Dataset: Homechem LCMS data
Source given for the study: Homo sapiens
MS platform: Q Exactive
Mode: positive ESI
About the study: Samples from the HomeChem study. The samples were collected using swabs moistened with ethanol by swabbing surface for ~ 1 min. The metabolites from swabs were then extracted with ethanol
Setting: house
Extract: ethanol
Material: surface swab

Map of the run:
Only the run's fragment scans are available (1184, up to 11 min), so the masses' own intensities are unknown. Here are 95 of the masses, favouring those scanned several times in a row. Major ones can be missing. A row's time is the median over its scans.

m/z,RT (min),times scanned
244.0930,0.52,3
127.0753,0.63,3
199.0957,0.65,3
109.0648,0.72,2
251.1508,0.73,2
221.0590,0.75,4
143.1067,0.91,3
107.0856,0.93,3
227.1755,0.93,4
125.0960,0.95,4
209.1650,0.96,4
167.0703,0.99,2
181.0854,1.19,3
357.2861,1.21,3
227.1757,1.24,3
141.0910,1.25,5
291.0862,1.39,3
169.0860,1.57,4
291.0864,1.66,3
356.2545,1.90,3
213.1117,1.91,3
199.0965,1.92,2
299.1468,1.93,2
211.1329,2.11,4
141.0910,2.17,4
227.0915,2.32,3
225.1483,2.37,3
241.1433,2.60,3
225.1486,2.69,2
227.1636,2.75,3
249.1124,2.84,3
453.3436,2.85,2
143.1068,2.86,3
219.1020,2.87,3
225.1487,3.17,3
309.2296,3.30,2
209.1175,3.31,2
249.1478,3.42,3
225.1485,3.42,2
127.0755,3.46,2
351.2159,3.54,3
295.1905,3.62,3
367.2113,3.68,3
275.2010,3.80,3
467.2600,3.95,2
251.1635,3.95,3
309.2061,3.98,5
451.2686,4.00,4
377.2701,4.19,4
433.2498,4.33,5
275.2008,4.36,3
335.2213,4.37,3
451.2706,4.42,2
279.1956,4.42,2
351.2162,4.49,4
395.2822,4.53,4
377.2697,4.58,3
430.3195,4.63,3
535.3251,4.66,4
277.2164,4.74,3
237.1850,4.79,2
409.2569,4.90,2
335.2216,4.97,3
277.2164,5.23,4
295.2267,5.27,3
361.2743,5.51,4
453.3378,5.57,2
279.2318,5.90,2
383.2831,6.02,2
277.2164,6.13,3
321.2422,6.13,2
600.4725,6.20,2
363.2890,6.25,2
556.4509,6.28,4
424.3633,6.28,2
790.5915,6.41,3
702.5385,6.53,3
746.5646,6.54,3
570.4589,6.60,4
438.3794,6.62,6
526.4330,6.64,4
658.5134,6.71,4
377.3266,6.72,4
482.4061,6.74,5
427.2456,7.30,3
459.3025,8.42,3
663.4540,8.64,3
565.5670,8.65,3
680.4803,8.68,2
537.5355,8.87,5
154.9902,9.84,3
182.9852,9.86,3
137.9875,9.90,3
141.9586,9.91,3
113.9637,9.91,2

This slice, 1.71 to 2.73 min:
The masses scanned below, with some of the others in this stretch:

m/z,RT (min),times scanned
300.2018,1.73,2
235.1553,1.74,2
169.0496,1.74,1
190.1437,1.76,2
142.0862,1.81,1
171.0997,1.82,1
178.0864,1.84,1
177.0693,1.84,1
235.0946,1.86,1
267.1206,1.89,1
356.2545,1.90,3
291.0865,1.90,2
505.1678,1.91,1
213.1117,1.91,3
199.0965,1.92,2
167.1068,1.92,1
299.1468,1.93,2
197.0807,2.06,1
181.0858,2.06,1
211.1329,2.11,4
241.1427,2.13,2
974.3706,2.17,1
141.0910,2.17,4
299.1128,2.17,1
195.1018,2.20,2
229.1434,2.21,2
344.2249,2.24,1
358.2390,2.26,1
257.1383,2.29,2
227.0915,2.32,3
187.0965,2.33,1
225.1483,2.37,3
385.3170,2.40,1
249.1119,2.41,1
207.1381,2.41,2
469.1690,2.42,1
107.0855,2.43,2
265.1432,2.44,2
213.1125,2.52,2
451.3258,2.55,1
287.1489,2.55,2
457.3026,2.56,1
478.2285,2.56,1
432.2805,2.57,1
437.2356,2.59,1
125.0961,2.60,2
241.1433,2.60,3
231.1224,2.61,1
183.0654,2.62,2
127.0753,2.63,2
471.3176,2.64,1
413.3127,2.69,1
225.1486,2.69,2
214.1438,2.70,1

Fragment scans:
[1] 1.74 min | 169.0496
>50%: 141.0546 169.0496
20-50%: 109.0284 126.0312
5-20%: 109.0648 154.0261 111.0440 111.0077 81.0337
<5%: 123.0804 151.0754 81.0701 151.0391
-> C8H9O4+; most likely C8H8O4 as [M+H]+. No structure assigned. Confidence 0.83.
Peak assignments:
  81.0337 = C5H5O+ (C3H4O3 lost)
  109.0284 = C6H5O2+ (C2H4O2 lost)
  111.0077 = C5H3O3+ (C3H6O lost)
  111.0440 = C6H7O2+ (C2H2O2 lost)
  126.0312 = C6H6O3+•
  141.0546 = C7H9O3+ (CO lost)
  169.0496 = precursor

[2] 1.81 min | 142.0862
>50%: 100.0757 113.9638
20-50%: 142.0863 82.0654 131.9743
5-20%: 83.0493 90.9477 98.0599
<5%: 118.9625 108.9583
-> The ion is C7H12NO2+. Confidence 0.99.
Peak assignments:
  82.0654 = C5H8N+ (C2H4O2 lost)
  83.0493 = C5H7O+ (C2H5NO lost)
  98.0599 = C5H8NO+ (C2H4O lost)
  100.0757 = C5H10NO+ (C2H2O lost)
  142.0863 = precursor

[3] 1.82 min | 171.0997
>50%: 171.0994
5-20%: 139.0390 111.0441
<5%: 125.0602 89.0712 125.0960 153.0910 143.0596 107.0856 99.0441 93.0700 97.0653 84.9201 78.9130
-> Low-mass fragments fit 125.0960 C8H13O+, 125.0602 C7H9O2+, 111.0441 C6H7O2+, 107.0856 C8H11+, 99.0441 C5H7O2+, 97.0653 C6H9O+.

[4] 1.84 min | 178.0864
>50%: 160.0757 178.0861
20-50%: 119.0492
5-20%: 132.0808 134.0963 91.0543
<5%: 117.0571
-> C10H12NO2+; most likely C10H11NO2 as [M+H]+. No structure assigned. Confidence 0.90.
Possible structures for C10H11NO2 [M+H]+ (probability):
  CN1CC23CC1C=CC2=CC(=O)O3, p=0.07
  3-(methylaminomethyl)-3H-2-benzofuran-1-one, CNCC1OC(=O)c2ccccc21, p=0.06
  something else, p=0.87
Peak assignments:
  91.0543 = C7H7+ (C3H5NO2 lost)
  119.0492 = C8H7O+ (C2H5NO lost)
  132.0808 = C9H10N+ (CH2O2 lost)
  134.0963 = C9H12N+ (CO2 lost)
  160.0757 = C10H10NO+ (H2O lost)
  178.0861 = precursor

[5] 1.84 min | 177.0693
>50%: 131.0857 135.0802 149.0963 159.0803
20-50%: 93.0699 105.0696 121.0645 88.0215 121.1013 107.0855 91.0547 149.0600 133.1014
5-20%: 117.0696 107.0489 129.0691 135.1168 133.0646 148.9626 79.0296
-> No annotation.

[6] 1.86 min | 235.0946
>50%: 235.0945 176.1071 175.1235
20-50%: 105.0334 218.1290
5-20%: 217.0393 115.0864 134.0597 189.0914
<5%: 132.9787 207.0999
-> Tentative composition C11H16NaO4+. This ion alone may not settle the call.

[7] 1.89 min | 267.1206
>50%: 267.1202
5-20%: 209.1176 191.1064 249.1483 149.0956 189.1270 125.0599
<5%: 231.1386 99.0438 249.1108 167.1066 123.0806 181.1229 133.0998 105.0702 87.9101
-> C12H20NaO5+; most likely C12H20O5 as [M+Na]+. No structure assigned. Confidence 0.81.
Peak assignments:
  99.0438 = C5H7O2+
  105.0702 = C8H9+
  123.0806 = C8H11O+
  125.0599 = C7H9O2+
  149.0956 = C10H13O+
  167.1066 = C10H15O2+
  181.1229 = C11H17O2+ (CH3NaO3 lost)
  191.1064 = C12H15O2+
  209.1176 = C12H17O3+
  249.1108 = C12H18NaO4+ (H2O lost)
  267.1202 = precursor

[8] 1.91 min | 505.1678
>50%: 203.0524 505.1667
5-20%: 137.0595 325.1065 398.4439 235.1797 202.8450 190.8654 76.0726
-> The ion is C23H30NaO11+. A better scan would help confirm this. Confidence 0.93.
Peak assignments:
  137.0595 = C8H9O2+
  203.0524 = C6H12NaO6+
  505.1667 = precursor

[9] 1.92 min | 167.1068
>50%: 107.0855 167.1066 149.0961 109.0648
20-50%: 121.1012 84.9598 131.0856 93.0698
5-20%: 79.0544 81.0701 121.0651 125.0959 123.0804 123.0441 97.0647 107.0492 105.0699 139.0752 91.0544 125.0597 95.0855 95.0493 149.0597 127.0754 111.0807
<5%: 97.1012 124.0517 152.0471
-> The ion is C10H15O2+. Confidence 1.00.
Peak assignments:
  79.0544 = C6H7+ (C4H8O2 lost)
  81.0701 = C6H9+ (C4H6O2 lost)
  91.0544 = C7H7+ (C3H8O2 lost)
  93.0698 = C7H9+ (C3H6O2 lost)
  95.0493 = C6H7O+ (C4H8O lost)
  95.0855 = C7H11+ (C3H4O2 lost)
  97.0647 = C6H9O+ (C4H6O lost)
  97.1012 = C7H13+ (C3H2O2 lost)
  105.0699 = C8H9+ (C2H6O2 lost)
  107.0492 = C7H7O+ (C3H8O lost)
  107.0855 = C8H11+ (C2H4O2 lost)
  109.0648 = C7H9O+ (C3H6O lost)
  111.0807 = C7H11O+ (C3H4O lost)
  121.0651 = C8H9O+ (C2H6O lost)
  121.1012 = C9H13+ (CH2O2 lost)
  123.0441 = C7H7O2+ (C3H8 lost)
  123.0804 = C8H11O+ (C2H4O lost)
  125.0597 = C7H9O2+ (C3H6 lost)
  125.0959 = C8H13O+ (C2H2O lost)
  127.0754 = C7H11O2+ (C3H4 lost)
  131.0856 = C10H11+ (2 H2O lost)
  139.0752 = C8H11O2+ (C2H4 lost)
  149.0961 = C10H13O+ (H2O lost)
  167.1066 = precursor

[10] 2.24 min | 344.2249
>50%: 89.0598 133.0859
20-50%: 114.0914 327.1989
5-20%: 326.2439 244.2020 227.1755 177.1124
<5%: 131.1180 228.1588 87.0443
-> Losses from the precursor: NH3 to 327.1989. Low-mass fragments fit 133.0859 C6H13O3+, 114.0914 C6H12NO+, 89.0598 C4H9O2+.

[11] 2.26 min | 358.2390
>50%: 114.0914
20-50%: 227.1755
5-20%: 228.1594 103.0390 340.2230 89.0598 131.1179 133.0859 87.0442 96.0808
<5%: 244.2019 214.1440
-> Low-mass fragments fit 133.0859 C6H13O3+, 131.1179 C6H15N2O+, 114.0914 C6H12NO+, 103.0390 C4H7O3+, 96.0808 C6H10N+, 89.0598 C4H9O2+, 87.0442 C4H7O2+.

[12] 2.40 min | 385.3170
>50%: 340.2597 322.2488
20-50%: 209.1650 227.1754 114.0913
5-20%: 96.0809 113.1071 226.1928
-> Ranked ion formulas (unconfirmed): C20H41N4O3+ 0.69. Top candidate: [M+H]+ of C20H40N4O3. If C20H41N4O3+: fragment formulas: 340.2597 C18H34N3O3+, 322.2488 C18H32N3O2+, 227.1754 C12H23N2O2+, 209.1650 C12H21N2O+, 114.0913 C6H12NO+, 113.1071 C6H13N2+, 96.0809 C6H10N+. Losses from the precursor: C2H7N to 340.2597.

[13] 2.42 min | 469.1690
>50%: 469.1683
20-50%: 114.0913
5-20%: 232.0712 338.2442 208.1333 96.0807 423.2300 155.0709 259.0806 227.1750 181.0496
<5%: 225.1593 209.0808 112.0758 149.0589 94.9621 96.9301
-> The ion is C20H30NaO11+. A better scan would help confirm this.

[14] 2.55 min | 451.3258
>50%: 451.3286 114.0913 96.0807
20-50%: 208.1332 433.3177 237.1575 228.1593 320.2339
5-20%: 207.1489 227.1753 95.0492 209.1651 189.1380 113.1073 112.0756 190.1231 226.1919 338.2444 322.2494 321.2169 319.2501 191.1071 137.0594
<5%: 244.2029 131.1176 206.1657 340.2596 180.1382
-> C24H43N4O4+; most likely C24H42N4O4 as [M+H]+. No structure assigned. Confidence 0.71.
Possible structures for C24H42N4O4 [M+H]+ (probability):
  O=C1CCCCCNC(=O)CCCCCNC(=O)CCCCCNC(=O)CCC=CCN1 (in silico), p=0.10
  something else, p=0.90
Peak assignments:
  95.0492 = C6H7O+
  96.0807 = C6H10N+
  112.0756 = C6H10NO+
  113.1073 = C6H13N2+
  114.0913 = C6H12NO+
  131.1176 = C6H15N2O+
  137.0594 = C8H9O2+
  180.1382 = C11H18NO+
  189.1380 = C12H17N2+
  190.1231 = C12H16NO+
  191.1071 = C12H15O2+
  206.1657 = C12H20N3+
  207.1489 = C12H19N2O+
  208.1332 = C12H18NO2+
  209.1651 = C12H21N2O+
  226.1919 = C12H24N3O+
  227.1753 = C12H23N2O2+
  228.1593 = C12H22NO3+
  244.2029 = C12H26N3O2+
  319.2501 = C18H31N4O+
  320.2339 = C18H30N3O2+
  321.2169 = C18H29N2O3+
  322.2494 = C18H32N3O2+
  338.2444 = C18H32N3O3+
  340.2596 = C18H34N3O3+
  433.3177 = C24H41N4O3+ (H2O lost)
  451.3286 = precursor

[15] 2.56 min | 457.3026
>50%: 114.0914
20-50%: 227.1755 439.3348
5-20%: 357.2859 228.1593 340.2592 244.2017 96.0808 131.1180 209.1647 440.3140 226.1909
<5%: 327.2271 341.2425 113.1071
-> C22H41N4O6+; most likely C22H40N4O6 as [M+H]+. No structure assigned. Confidence 0.86.
Peak assignments:
  96.0808 = C6H10N+
  114.0914 = C6H12NO+
  131.1180 = C6H15N2O+
  209.1647 = C12H21N2O+
  226.1909 = C12H24N3O+
  227.1755 = C12H23N2O2+
  228.1593 = C12H22NO3+
  244.2017 = C12H26N3O2+
  327.2271 = C17H31N2O4+
  340.2592 = C18H34N3O3+
  357.2859 = C18H37N4O3+

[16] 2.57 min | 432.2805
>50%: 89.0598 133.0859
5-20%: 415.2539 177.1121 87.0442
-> Likely Nonaethylene glycol, OCCOCCOCCOCCOCCOCCOCCOCCOCCO (C18H38O10, [M+NH4]+). Confidence 0.88. Likely class: Organooxygen compounds.
Possible structures for C18H38O10 [M+NH4]+ (probability):
  Nonaethylene glycol, OCCOCCOCCOCCOCCOCCOCCOCCOCCO, p=0.88
  something else, p=0.12
Peak assignments:
  87.0442 = C4H7O2+
  89.0598 = C4H9O2+ from *CCOCCO
  133.0859 = C6H13O3+ from *CCOCCOCCO
  177.1121 = C8H17O4+ from *CCOCCOCCOCCO
  415.2539 = C18H39O10+ (NH3 lost)

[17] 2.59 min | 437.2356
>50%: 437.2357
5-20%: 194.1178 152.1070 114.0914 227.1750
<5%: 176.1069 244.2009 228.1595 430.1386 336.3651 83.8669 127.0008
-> Appears at about the same time as scan 16, and the two masses fit one molecule, C18H38O10, as [M+NH4]+ there and [M+Na]+ here. The ion is then C18H38NaO10+.

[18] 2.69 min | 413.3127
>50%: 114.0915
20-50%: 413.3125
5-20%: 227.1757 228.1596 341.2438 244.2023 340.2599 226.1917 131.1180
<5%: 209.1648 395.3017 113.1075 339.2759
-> Tentative composition C21H41N4O4+. Confidence 0.70.
Peak assignments:
  114.0915 = C6H12NO+
  131.1180 = C6H15N2O+
  209.1648 = C12H21N2O+
  226.1917 = C12H24N3O+
  227.1757 = C12H23N2O2+
  228.1596 = C12H22NO3+
  244.2023 = C12H26N3O2+
  340.2599 = C18H34N3O3+ (C3H7NO lost)
  341.2438 = C18H33N2O4+ (C3H8N2 lost)
  413.3125 = precursor

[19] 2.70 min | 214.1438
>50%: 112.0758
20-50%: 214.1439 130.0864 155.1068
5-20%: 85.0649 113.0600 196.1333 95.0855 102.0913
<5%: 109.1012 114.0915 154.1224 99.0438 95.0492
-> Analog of GABA-C5:0 (CCCCC(=O)NCCCC(=O)O); mass difference +26.0157, +C2H2. That gives C11H19NO3 ([M+H]+). The formula is firmer than the structure.
Peak assignments:
  85.0649 = C5H9O+
  95.0492 = C6H7O+
  112.0758 = C6H10NO+
  113.0600 = C6H9O2+
  130.0864 = C6H12NO2+ (C5H8O lost)
  196.1333 = C11H18NO2+ (H2O lost)
  214.1439 = precursor

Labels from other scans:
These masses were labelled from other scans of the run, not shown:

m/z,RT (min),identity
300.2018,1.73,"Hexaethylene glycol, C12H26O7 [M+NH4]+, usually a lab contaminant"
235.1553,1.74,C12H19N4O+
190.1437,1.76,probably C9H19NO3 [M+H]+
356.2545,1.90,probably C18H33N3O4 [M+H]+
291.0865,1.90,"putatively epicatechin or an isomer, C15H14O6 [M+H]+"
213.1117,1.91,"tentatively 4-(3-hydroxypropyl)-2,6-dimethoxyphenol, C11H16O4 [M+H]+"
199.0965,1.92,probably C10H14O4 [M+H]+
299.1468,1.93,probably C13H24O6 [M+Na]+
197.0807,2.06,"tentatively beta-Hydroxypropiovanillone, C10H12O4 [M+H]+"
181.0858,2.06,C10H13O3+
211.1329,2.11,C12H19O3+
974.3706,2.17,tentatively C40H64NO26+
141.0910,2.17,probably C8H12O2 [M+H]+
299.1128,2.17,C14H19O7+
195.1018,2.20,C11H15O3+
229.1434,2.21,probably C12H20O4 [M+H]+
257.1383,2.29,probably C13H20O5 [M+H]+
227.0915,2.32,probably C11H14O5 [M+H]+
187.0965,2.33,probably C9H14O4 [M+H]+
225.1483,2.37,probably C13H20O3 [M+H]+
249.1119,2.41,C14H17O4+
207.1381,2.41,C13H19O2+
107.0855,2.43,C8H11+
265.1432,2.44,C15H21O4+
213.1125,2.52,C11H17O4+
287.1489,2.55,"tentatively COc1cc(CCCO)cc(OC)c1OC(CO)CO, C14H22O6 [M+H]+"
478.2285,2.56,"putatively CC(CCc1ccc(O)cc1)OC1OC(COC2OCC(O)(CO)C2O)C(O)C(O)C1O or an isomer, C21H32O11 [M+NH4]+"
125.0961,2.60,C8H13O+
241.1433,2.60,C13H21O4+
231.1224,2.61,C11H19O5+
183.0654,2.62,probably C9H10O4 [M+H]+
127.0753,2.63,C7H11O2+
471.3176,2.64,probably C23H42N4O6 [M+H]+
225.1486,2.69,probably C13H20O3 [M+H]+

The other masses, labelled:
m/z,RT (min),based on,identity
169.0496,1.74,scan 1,probably C8H8O4 [M+H]+
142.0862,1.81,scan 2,C7H12NO2+
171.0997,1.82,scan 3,no label
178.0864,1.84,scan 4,probably C10H11NO2 [M+H]+
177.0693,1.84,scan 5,no label
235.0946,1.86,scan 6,tentatively C11H16NaO4+
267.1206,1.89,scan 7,probably C12H20O5 [M+Na]+
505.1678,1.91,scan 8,probably C23H30NaO11+
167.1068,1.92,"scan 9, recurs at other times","C10H15O2+ (perhaps background, or a peak's tail)"
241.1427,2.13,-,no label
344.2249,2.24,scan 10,no label
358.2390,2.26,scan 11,no label
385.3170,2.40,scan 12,no label
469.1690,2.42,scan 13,probably C20H30NaO11+
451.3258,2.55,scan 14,probably C24H42N4O4 [M+H]+
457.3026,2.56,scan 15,probably C22H40N4O6 [M+H]+
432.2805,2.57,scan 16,"likely Nonaethylene glycol, C18H38O10 [M+NH4]+, usually a lab contaminant"
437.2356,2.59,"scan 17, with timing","probably [M+Na]+ of the molecule that gives 432.2805 (likely Nonaethylene glycol), usually a lab contaminant"
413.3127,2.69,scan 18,tentatively C21H41N4O4+
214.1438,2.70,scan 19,probably C11H19NO3 [M+H]+

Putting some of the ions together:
- At 2.57 min, 2 masses probably come from one molecule, likely Nonaethylene glycol (C18H38O10), usually a lab contaminant: 432.2805 [M+NH4]+ and 437.2356 [M+Na]+.